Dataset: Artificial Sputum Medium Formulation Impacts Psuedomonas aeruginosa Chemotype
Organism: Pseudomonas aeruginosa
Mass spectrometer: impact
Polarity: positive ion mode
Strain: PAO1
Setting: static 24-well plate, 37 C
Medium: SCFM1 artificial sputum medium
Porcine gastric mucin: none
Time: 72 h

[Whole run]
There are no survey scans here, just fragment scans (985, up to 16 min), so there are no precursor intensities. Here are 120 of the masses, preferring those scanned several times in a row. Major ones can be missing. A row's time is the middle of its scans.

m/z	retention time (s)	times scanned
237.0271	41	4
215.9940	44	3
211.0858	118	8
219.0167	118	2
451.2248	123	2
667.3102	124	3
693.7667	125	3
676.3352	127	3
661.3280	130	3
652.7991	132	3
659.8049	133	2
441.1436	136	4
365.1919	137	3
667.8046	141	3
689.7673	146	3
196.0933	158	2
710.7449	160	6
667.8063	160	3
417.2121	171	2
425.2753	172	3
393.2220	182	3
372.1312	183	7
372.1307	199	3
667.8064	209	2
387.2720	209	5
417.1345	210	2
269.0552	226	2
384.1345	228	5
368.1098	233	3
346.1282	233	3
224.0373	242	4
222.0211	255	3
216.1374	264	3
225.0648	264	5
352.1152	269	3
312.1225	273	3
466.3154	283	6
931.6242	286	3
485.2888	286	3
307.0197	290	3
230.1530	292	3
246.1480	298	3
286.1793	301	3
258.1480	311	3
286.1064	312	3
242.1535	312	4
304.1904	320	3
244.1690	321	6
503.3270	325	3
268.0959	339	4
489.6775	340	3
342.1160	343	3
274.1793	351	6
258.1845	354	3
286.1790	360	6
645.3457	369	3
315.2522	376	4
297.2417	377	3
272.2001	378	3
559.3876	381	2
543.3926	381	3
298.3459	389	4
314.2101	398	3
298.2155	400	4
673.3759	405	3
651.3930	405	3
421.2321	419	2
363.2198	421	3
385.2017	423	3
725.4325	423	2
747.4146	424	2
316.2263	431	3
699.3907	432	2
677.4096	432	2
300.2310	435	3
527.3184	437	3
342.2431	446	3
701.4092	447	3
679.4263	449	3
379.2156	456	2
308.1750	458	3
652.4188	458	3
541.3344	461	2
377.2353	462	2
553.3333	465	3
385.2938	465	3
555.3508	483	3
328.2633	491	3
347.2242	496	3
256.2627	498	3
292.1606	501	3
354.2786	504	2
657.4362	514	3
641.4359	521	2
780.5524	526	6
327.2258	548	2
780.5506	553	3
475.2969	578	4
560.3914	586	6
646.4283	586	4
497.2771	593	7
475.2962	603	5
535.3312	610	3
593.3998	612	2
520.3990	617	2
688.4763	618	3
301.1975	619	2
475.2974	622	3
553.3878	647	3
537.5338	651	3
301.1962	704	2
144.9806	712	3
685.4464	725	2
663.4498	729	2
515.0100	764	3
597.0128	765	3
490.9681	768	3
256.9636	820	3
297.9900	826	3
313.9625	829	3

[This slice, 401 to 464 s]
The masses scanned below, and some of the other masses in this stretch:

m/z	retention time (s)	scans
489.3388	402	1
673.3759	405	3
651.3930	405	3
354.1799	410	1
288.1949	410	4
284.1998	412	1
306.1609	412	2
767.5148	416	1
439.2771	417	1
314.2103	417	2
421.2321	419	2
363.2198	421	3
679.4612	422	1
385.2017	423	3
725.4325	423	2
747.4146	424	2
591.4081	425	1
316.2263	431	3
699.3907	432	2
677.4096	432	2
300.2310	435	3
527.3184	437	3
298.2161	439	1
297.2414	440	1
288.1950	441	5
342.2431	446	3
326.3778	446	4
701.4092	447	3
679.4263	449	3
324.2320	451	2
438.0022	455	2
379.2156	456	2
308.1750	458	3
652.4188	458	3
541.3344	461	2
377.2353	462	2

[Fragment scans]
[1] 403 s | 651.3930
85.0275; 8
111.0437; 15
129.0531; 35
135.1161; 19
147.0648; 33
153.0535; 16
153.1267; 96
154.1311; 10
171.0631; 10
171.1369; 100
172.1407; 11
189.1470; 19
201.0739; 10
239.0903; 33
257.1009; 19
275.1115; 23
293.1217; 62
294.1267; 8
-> C32H59O13+; most likely C32H58O13 as [M+H]+. No structure assigned.
Assigned peaks: 85.0275 C4H5O2+; 111.0437 C6H7O2+; 129.0531 C6H9O3+; 135.1161 C10H15+; 147.0648 C6H11O4+; 153.0535 C8H9O3+; 153.1267 C10H17O+; 171.1369 C10H19O2+; 189.1470 C10H21O3+; 201.0739 C9H13O5+; 239.0903 C12H15O5+; 257.1009 C12H17O6+; 275.1115 C12H19O7+; 293.1217 C12H21O8+
Possible structures for C32H58O13 [M+H]+ (probability): Rha-Rha-C10-C10, CCCCCCCC(CC(=O)O)OC(=O)CC(CCCCCCC)OC1OC(C)C(O)C(O)C1OC1OC(C)C(O)C(O)C1O: 0.49; CCCCCCCC(CC(=O)O)OC(=O)CC(CCCCCCC)OC1OC(C)C(O)C(OC2OC(C)C(O)C(O)C2O)C1O: 0.08; something else: 0.43

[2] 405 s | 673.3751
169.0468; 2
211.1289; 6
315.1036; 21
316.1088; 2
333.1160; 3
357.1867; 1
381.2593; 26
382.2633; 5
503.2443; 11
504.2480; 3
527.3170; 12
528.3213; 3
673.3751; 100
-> Elutes with scan 1, and the two masses fit one molecule, C32H58O13, as [M+H]+ there and [M+Na]+ here. [M+Na]+ of C32H58O13; a weak lead is Rha-Rha-C10-C10, CCCCCCCC(CC(=O)O)OC(=O)CC(CCCCCCC)OC1OC(C)C(O)C(O)C1OC1OC(C)C(O)C(O)C1O or something close to it.
Assigned peaks: 169.0468 C6H10NaO4+; 211.1289 C10H20NaO3+; 315.1036 C12H20NaO8+; 527.3170 C26H48NaO9+; 673.3751 C32H58NaO13+ precursor

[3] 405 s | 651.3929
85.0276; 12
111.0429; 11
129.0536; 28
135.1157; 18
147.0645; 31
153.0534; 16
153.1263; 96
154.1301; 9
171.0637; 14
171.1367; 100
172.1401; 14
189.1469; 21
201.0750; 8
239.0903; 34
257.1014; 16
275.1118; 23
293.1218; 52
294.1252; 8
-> Appears at about the same time as scan 2, and together they fit one molecule, C32H58O13, as [M+Na]+ there and [M+H]+ here. So this ion is probably C32H59O13+.
Assigned peaks: 85.0276 C4H5O2+; 111.0429 C6H7O2+; 129.0536 C6H9O3+; 135.1157 C10H15+; 147.0645 C6H11O4+; 153.0534 C8H9O3+; 153.1263 C10H17O+; 171.0637 C8H11O4+; 171.1367 C10H19O2+; 189.1469 C10H21O3+; 201.0750 C9H13O5+; 239.0903 C12H15O5+; 257.1014 C12H17O6+; 275.1118 C12H19O7+; 293.1218 C12H21O8+
Possible structures for C32H58O13 [M+H]+ (probability): Rha-Rha-C10-C10, CCCCCCCC(CC(=O)O)OC(=O)CC(CCCCCCC)OC1OC(C)C(O)C(O)C1OC1OC(C)C(O)C(O)C1O: 0.49; CCCCCCCC(CC(=O)O)OC(=O)CC(CCCCCCC)OC1OC(C)C(O)C(OC2OC(C)C(O)C(O)C2O)C1O: 0.08; something else: 0.43

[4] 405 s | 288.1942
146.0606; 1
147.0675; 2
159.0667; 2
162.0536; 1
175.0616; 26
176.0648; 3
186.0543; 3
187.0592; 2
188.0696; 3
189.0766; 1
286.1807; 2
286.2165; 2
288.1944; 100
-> Ion formula C18H26NO2+; adduct and structure open.
Assigned peaks: 146.0606 C9H8NO+; 162.0536 C9H8NO2+; 175.0616 C10H9NO2+•; 188.0696 C11H10NO2+; 288.1944 C18H26NO2+ precursor

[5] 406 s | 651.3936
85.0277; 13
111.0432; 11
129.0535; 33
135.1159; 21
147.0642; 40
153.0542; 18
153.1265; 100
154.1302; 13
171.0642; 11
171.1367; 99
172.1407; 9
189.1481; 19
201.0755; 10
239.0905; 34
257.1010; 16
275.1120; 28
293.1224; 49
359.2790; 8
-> Elutes with scan 2, and together they fit one molecule, C32H58O13, as [M+Na]+ there and [M+H]+ here. So this ion is probably C32H59O13+.
Assigned peaks: 85.0277 C4H5O2+; 111.0432 C6H7O2+; 129.0535 C6H9O3+; 135.1159 C10H15+; 147.0642 C6H11O4+; 153.0542 C8H9O3+; 153.1265 C10H17O+; 171.0642 C8H11O4+; 171.1367 C10H19O2+; 189.1481 C10H21O3+; 201.0755 C9H13O5+; 239.0905 C12H15O5+; 257.1010 C12H17O6+; 275.1120 C12H19O7+; 293.1224 C12H21O8+; 359.2790 C20H39O5+
Possible structures for C32H58O13 [M+H]+ (probability): Rha-Rha-C10-C10, CCCCCCCC(CC(=O)O)OC(=O)CC(CCCCCCC)OC1OC(C)C(O)C(O)C1OC1OC(C)C(O)C(O)C1O: 0.49; CCCCCCCC(CC(=O)O)OC(=O)CC(CCCCCCC)OC1OC(C)C(O)C(OC2OC(C)C(O)C(O)C2O)C1O: 0.08; something else: 0.43

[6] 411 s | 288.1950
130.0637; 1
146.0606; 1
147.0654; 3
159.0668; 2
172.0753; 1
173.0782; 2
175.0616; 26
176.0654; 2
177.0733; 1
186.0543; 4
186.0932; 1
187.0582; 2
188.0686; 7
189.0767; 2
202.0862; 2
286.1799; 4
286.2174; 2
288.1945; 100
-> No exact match. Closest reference: HMNQ, CCCCCCCCCc1[nH]c2ccccc2c(=O)c1C ([M+H]+ 286.2165), shifted by +1.9793 (+O -CH2). Ion C18H26NO2+, neutral C18H25NO2. Treat the relationship as a lead only.
Assigned peaks: 130.0637 C9H8N+; 146.0606 C9H8NO+; 172.0753 C11H10NO+; 175.0616 C10H9NO2+•; 188.0686 C11H10NO2+; 202.0862 C12H12NO2+; 288.1945 C18H26NO2+ precursor

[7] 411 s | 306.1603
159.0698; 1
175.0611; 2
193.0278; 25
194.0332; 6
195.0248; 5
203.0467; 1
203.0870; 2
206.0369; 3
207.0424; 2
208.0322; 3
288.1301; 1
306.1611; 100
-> C18H25ClNO+; most likely C18H24ClNO as [M+H]+. No structure assigned.
Assigned peaks: 193.0278 C10H8ClNO+•; 206.0369 C11H9ClNO+; 306.1611 C18H25ClNO+ precursor
Possible structures for C18H24ClNO [M+H]+ (probability): CCCCCCCCCc1nc2ccccc2c(O)c1Cl (in silico): 0.07; CCCCCCCCCc1cc(=O)c2cccc(Cl)c2[nH]1 (in silico): 0.05; something else: 0.88

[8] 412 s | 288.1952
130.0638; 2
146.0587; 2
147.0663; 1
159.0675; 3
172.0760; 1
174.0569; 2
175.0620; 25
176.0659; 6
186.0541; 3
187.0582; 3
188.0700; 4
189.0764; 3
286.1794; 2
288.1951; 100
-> Ion formula C18H26NO2+; adduct and structure open. Likely class: Quinolines and derivatives.
Assigned peaks: 130.0638 C9H8N+; 146.0587 C9H8NO+; 159.0675 C10H9NO+•; 172.0760 C11H10NO+; 175.0620 C10H9NO2+•; 188.0700 C11H10NO2+; 189.0764 C11H11NO2+•; 288.1951 C18H26NO2+ precursor

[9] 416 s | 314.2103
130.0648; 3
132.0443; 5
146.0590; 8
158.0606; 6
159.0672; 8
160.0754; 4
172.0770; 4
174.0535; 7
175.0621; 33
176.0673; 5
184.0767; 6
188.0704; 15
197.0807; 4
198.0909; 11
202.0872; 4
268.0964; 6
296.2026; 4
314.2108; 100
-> C20H28NO2+; most likely C20H27NO2 as [M+H]+. No structure assigned.
Assigned peaks: 130.0648 C9H8N+; 132.0443 C8H6NO+; 146.0590 C9H8NO+; 158.0606 C10H8NO+; 159.0672 C10H9NO+•; 160.0754 C10H10NO+; 174.0535 C10H8NO2+; 175.0621 C10H9NO2+•; 188.0704 C11H10NO2+; 198.0909 C13H12NO+; 314.2108 C20H28NO2+ precursor
Possible structures for C20H27NO2 [M+H]+ (probability): CCCCCCCCCC=Cc1cc(=O)c2ccccc2n1O (in silico): 0.15; something else: 0.85

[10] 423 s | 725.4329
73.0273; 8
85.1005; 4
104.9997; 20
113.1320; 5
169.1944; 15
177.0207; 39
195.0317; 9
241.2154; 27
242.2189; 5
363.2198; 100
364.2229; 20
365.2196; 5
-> Ion formula C36H69O10S2+; adduct and structure open.
Assigned peaks: 73.0273 C3H5O2+; 85.1005 C6H13+; 104.9997 C3H5O2S+; 113.1320 C8H17+; 169.1944 C12H25+; 177.0207 C6H9O4S+; 195.0317 C6H11O5S+; 241.2154 C15H29O2+; 363.2198 C18H35O5S+

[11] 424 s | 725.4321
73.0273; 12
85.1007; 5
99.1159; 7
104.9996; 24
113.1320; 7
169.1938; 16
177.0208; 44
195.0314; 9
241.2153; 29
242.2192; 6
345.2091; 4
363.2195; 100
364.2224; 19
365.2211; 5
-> Ion formula C36H69O10S2+; adduct and structure open.
Assigned peaks: 73.0273 C3H5O2+; 85.1007 C6H13+; 99.1159 C7H15+; 104.9996 C3H5O2S+; 113.1320 C8H17+; 169.1938 C12H25+; 177.0208 C6H9O4S+; 195.0314 C6H11O5S+; 241.2153 C15H29O2+; 345.2091 C18H33O4S+; 363.2195 C18H35O5S+

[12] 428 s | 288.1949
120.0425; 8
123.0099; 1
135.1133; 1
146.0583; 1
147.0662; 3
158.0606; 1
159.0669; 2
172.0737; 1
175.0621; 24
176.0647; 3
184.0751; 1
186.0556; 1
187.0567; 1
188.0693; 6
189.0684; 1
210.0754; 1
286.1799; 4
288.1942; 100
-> Ion formula C18H26NO2+; adduct and structure open.
Assigned peaks: 146.0583 C9H8NO+; 147.0662 C9H9NO+•; 158.0606 C10H8NO+; 172.0737 C11H10NO+; 175.0621 C10H9NO2+•; 188.0693 C11H10NO2+; 288.1942 C18H26NO2+ precursor

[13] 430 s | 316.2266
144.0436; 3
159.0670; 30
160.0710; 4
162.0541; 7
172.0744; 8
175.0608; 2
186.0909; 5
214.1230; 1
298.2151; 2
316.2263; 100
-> C20H30NO2+; most likely C20H29NO2 as [M+H]+. No structure assigned. Likely class: Quinolines and derivatives.
Assigned peaks: 144.0436 C9H6NO+; 159.0670 C10H9NO+•; 162.0541 C9H8NO2+; 172.0744 C11H10NO+; 186.0909 C12H12NO+; 214.1230 C14H16NO+; 298.2151 C20H28NO+; 316.2263 C20H30NO2+ precursor
Possible structures for C20H29NO2 [M+H]+ (probability): 1-hydroxy-2-undecylquinolin-4-one, CCCCCCCCCCCc1cc(=O)c2ccccc2n1O: 0.47; something else: 0.53

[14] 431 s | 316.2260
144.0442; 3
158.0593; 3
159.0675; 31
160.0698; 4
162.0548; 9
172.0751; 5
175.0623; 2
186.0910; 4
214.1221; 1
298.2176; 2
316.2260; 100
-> C20H30NO2+; most likely C20H29NO2 as [M+H]+. No structure assigned.
Assigned peaks: 144.0442 C9H6NO+; 158.0593 C10H8NO+; 159.0675 C10H9NO+•; 162.0548 C9H8NO2+; 172.0751 C11H10NO+; 186.0910 C12H12NO+; 214.1221 C14H16NO+; 298.2176 C20H28NO+; 316.2260 C20H30NO2+ precursor
Possible structures for C20H29NO2 [M+H]+ (probability): CCCCCCCCCCCc1cc(O)c2ccccc2[n+]1[O-] (in silico): 0.13; something else: 0.87

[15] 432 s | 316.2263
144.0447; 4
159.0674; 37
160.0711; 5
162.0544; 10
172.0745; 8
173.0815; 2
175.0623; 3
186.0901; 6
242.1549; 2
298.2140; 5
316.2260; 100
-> C20H30NO2+; most likely C20H29NO2 as [M+H]+. No structure assigned. Likely class: Quinolines and derivatives.
Assigned peaks: 144.0447 C9H6NO+; 159.0674 C10H9NO+•; 162.0544 C9H8NO2+; 172.0745 C11H10NO+; 186.0901 C12H12NO+; 242.1549 C16H20NO+; 298.2140 C20H28NO+; 316.2260 C20H30NO2+ precursor
Possible structures for C20H29NO2 [M+H]+ (probability): CCCCCCCCCCCc1cc(O)c2ccccc2[n+]1[O-] (in silico): 0.13; something else: 0.87

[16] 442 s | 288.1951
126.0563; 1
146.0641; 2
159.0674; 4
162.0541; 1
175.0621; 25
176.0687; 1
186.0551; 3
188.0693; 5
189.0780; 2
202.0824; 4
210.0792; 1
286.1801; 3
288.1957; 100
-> Ion formula C18H26NO2+; adduct and structure open.
Assigned peaks: 159.0674 C10H9NO+•; 162.0541 C9H8NO2+; 175.0621 C10H9NO2+•; 176.0687 C10H10NO2+; 188.0693 C11H10NO2+; 288.1957 C18H26NO2+ precursor

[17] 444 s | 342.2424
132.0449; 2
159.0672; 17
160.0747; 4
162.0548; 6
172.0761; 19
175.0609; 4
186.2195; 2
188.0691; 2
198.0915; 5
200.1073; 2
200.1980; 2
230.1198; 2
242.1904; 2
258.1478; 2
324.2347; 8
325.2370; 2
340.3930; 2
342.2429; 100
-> C22H32NO2+; most likely C22H31NO2 as [M+H]+. No structure assigned. Likely class: Quinolines and derivatives.
Assigned peaks: 132.0449 C8H6NO+; 159.0672 C10H9NO+•; 160.0747 C10H10NO+; 162.0548 C9H8NO2+; 172.0761 C11H10NO+; 175.0609 C10H9NO2+•; 188.0691 C11H10NO2+; 198.0915 C13H12NO+; 200.1073 C13H14NO+; 242.1904 C17H24N+; 258.1478 C16H20NO2+; 342.2429 C22H32NO2+ precursor

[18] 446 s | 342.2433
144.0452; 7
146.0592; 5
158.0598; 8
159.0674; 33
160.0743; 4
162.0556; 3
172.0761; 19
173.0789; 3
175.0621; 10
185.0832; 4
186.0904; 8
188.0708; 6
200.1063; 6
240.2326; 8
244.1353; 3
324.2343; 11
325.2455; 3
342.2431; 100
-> C22H32NO2+; most likely C22H31NO2 as [M+H]+. No structure assigned. Likely class: Quinolines and derivatives.
Assigned peaks: 146.0592 C9H8NO+; 158.0598 C10H8NO+; 159.0674 C10H9NO+•; 160.0743 C10H10NO+; 172.0761 C11H10NO+; 175.0621 C10H9NO2+•; 185.0832 C12H11NO+•; 186.0904 C12H12NO+; 188.0708 C11H10NO2+; 200.1063 C13H14NO+; 342.2431 C22H32NO2+ precursor

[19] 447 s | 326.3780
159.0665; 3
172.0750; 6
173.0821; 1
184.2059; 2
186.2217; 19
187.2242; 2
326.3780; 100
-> [M]+ of C22H48N: Didecyl-dimethylammonium, CCCCCCCCCC[N+](C)(C)CCCCCCCCCC, or an isomer much like it.
Assigned peaks: 184.2059 C12H26N+; 186.2217 C12H28N+; 326.3780 C22H48N+ precursor

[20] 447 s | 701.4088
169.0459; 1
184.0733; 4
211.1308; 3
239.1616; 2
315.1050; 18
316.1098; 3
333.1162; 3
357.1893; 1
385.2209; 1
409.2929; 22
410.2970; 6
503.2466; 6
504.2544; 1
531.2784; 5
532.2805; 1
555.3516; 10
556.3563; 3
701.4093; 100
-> [M+Na]+ of C34H62O13; a weak lead is CCCCCCCCCC(CC(=O)O)OC(=O)CC(CCCCCCC)OC1OC(C)C(O)C(O)C1OC1OC(C)C(O)C(O)C1O or something close to it.
Assigned peaks: 169.0459 C6H10NaO4+; 701.4093 C34H62NaO13+ precursor
Possible structures for C34H62O13 [M+Na]+ (probability): CCCCCCCCCC(CC(=O)O)OC(=O)CC(CCCCCCC)OC1OC(C)C(O)C(O)C1OC1OC(C)C(O)C(O)C1O: 0.38; something else: 0.62

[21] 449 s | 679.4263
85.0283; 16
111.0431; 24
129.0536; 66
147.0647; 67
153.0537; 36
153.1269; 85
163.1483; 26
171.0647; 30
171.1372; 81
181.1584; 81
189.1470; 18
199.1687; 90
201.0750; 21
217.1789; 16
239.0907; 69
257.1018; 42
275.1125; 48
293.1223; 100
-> Comes out with scan 20, and the two masses fit one molecule, C34H62O13, as [M+Na]+ there and [M+H]+ here. Without that clue: [M+H]+ of C34H62O13; a weak lead is CCCCCCCCCC(CC(=O)OC(CCCCCCC)CC(=O)O)OC1OC(C)C(O)C(O)C1OC1OC(C)C(O)C(O)C1O or something close to it.
Assigned peaks: 85.0283 C4H5O2+; 111.0431 C6H7O2+; 129.0536 C6H9O3+; 147.0647 C6H11O4+; 153.0537 C8H9O3+; 153.1269 C10H17O+; 163.1483 C12H19+; 171.0647 C8H11O4+; 171.1372 C10H19O2+; 181.1584 C12H21O+; 189.1470 C10H21O3+; 199.1687 C12H23O2+; 201.0750 C9H13O5+; 217.1789 C12H25O3+; 239.0907 C12H15O5+; 257.1018 C12H17O6+; 275.1125 C12H19O7+; 293.1223 C12H21O8+
Possible structures for C34H62O13 [M+H]+ (probability): CCCCCCCCCC(CC(=O)OC(CCCCCCC)CC(=O)O)OC1OC(C)C(O)C(O)C1OC1OC(C)C(O)C(O)C1O: 0.18; CCCCCCCCCC(CC(=O)O)OC(=O)CC(CCCCCCC)OC1OC(C)C(O)C(O)C1OC1OC(C)C(O)C(O)C1O: 0.14; something else: 0.68

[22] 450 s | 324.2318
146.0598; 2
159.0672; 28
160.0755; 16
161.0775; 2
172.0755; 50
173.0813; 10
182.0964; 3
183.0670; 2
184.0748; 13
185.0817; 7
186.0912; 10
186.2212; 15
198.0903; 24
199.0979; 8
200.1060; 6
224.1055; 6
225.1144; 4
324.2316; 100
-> Best ion formula, uncertain: C22H30NO+.
Assigned peaks: 146.0598 C9H8NO+; 159.0672 C10H9NO+•; 160.0755 C10H10NO+; 172.0755 C11H10NO+; 182.0964 C13H12N+; 184.0748 C12H10NO+; 185.0817 C12H11NO+•; 186.0912 C12H12NO+; 198.0903 C13H12NO+; 199.0979 C13H13NO+•; 200.1060 C13H14NO+; 224.1055 C15H14NO+; 324.2316 C22H30NO+ precursor

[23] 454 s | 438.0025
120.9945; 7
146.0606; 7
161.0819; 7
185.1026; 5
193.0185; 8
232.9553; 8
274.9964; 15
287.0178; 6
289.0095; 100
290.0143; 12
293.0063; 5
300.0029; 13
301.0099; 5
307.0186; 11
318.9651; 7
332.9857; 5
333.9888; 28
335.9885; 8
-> Best ion formula, uncertain: C19H12Cl2F2N3OS+.

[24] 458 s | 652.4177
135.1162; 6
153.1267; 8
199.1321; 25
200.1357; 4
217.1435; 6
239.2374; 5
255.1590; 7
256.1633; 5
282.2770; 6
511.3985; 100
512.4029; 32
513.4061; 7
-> Ion formula C32H63NO10P+; adduct and structure open.
Assigned peaks: 135.1162 C10H15+; 153.1267 C10H17O+; 199.1321 C11H19O3+; 217.1435 C11H21O4+; 239.2374 C16H31O+; 255.1590 C14H23O4+; 282.2770 C18H36NO+; 511.3985 C30H55O6+

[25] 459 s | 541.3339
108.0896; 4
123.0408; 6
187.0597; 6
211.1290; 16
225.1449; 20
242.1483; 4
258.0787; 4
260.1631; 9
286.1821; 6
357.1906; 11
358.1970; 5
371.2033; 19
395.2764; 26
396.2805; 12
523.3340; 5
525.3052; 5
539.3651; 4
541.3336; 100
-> Best ion formula, uncertain: C27H50NaO9+. This scan alone may not settle the call.
Assigned peaks: 123.0408 C5H8NaO2+; 187.0597 C8H11O5+; 211.1290 C10H20NaO3+; 225.1449 C11H22NaO3+; 357.1906 C18H29O7+; 395.2764 C21H40NaO5+; 525.3052 C26H46NaO9+; 541.3336 C27H50NaO9+ precursor
Possible structures for C27H50O9 [M+Na]+ (probability): CCCCCCCC(COC1OC(C)C(O)C(O)C1O)CC(=O)OC(CCCCCCC)CC(=O)O: 0.15; CCCCCCCC(CC(=O)OC(CCCCCCC)CC(=O)O)OCC1OC(C)C(O)C(O)C1O: 0.05; CCCCCCCCC(CC(=O)OC(CCCCCCC)CC(=O)O)OC1OC(C)C(O)C(O)C1O: 0.03; something else: 0.77

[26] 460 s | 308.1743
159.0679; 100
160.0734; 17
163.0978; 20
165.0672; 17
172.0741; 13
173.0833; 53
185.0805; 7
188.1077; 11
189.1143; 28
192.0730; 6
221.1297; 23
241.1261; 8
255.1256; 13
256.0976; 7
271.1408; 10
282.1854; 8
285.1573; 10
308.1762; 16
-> C19H22N3O+; most likely C19H21N3O as [M+H]+. No structure assigned. This scan alone may not settle the call.
Assigned peaks: 159.0679 C10H9NO+•; 163.0978 C10H13NO+•; 172.0741 C11H10NO+; 173.0833 C11H11NO+•; 188.1077 C12H14NO+; 189.1143 C12H15NO+•; 308.1762 C19H22N3O+ precursor

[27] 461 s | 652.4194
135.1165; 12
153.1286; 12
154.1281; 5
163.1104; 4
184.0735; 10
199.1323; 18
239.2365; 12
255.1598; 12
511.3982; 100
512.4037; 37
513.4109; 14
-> Ion formula C32H63NO10P+; adduct and structure open.
Assigned peaks: 135.1165 C10H15+; 163.1104 C11H15O+; 199.1323 C11H19O3+; 239.2365 C16H31O+; 255.1598 C14H23O4+; 511.3982 C30H55O6+; 513.4109 C30H57O6+

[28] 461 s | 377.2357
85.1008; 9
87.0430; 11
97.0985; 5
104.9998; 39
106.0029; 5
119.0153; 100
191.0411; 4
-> C19H37O5S+; most likely C19H36O5S as [M+H]+. No structure assigned. Likely class: Carboxylic acids and derivatives.
Assigned peaks: 85.1008 C6H13+; 87.0430 C4H7O2+; 104.9998 C3H5O2S+; 119.0153 C4H7O2S+

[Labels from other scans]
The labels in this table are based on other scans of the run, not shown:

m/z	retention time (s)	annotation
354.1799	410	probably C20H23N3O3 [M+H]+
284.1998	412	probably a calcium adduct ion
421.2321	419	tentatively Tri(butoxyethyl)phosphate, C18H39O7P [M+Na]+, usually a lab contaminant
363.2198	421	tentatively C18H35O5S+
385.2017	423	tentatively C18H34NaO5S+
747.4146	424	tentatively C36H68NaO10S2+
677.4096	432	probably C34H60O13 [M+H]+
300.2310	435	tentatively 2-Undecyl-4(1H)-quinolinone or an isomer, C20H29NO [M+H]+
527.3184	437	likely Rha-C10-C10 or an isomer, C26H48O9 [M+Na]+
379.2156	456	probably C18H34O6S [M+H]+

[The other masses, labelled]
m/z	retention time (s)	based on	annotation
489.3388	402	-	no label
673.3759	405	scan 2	tentatively Rha-Rha-C10-C10 or an isomer, C32H58O13 [M+Na]+
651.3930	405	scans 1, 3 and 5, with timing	probably [M+H]+ of the molecule that gives 673.3759 (tentatively Rha-Rha-C10-C10 or an isomer)
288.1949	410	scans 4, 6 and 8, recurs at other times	probably C18H25NO2 [M+H]+ (perhaps background, or a peak's tail)
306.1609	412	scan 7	probably C18H24ClNO [M+H]+
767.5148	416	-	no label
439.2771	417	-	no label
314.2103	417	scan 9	probably C20H27NO2 [M+H]+
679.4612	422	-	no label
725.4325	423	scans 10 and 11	C36H69O10S2+
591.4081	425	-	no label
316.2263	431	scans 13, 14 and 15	probably C20H29NO2 [M+H]+
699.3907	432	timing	probably [M+Na]+ of the molecule that gives 677.4096 (C34H60O13)
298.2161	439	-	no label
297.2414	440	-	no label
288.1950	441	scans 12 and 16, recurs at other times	C18H26NO2+ (perhaps background, or a peak's tail)
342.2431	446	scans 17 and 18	probably C22H31NO2 [M+H]+
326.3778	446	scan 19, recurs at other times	Didecyl-dimethylammonium or an isomer, C22H48N [M]+, usually a lab contaminant (perhaps background, or a peak's tail)
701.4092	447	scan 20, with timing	tentatively CCCCCCCCCC(CC(=O)O)OC(=O)CC(CCCCCCC)OC1OC(C)C(O)C(O)C1OC1OC(C)C(O)C(O)C1O or an isomer, C34H62O13 [M+Na]+, though it may just be [M+Na]+ of the molecule that gives 679.4263 (C34H62O13)
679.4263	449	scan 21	tentatively CCCCCCCCCC(CC(=O)OC(CCCCCCC)CC(=O)O)OC1OC(C)C(O)C(O)C1OC1OC(C)C(O)C(O)C1O or an isomer, C34H62O13 [M+H]+
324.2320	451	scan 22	tentatively C22H30NO+
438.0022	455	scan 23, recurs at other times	tentatively C19H12Cl2F2N3OS+ (perhaps background, or a peak's tail)
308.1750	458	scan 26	probably C19H21N3O [M+H]+
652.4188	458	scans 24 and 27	C32H63NO10P+
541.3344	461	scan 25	tentatively C27H50NaO9+
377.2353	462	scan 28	probably C19H36O5S [M+H]+

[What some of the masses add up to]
- At 405 s, 2 masses probably come from one molecule, tentatively Rha-Rha-C10-C10 or an isomer (C32H58O13): 673.3759 [M+Na]+ and 651.3930 [M+H]+.
- At 432 s, 2 masses probably come from one molecule, C34H60O13: 677.4096 [M+H]+ and 699.3907 [M+Na]+.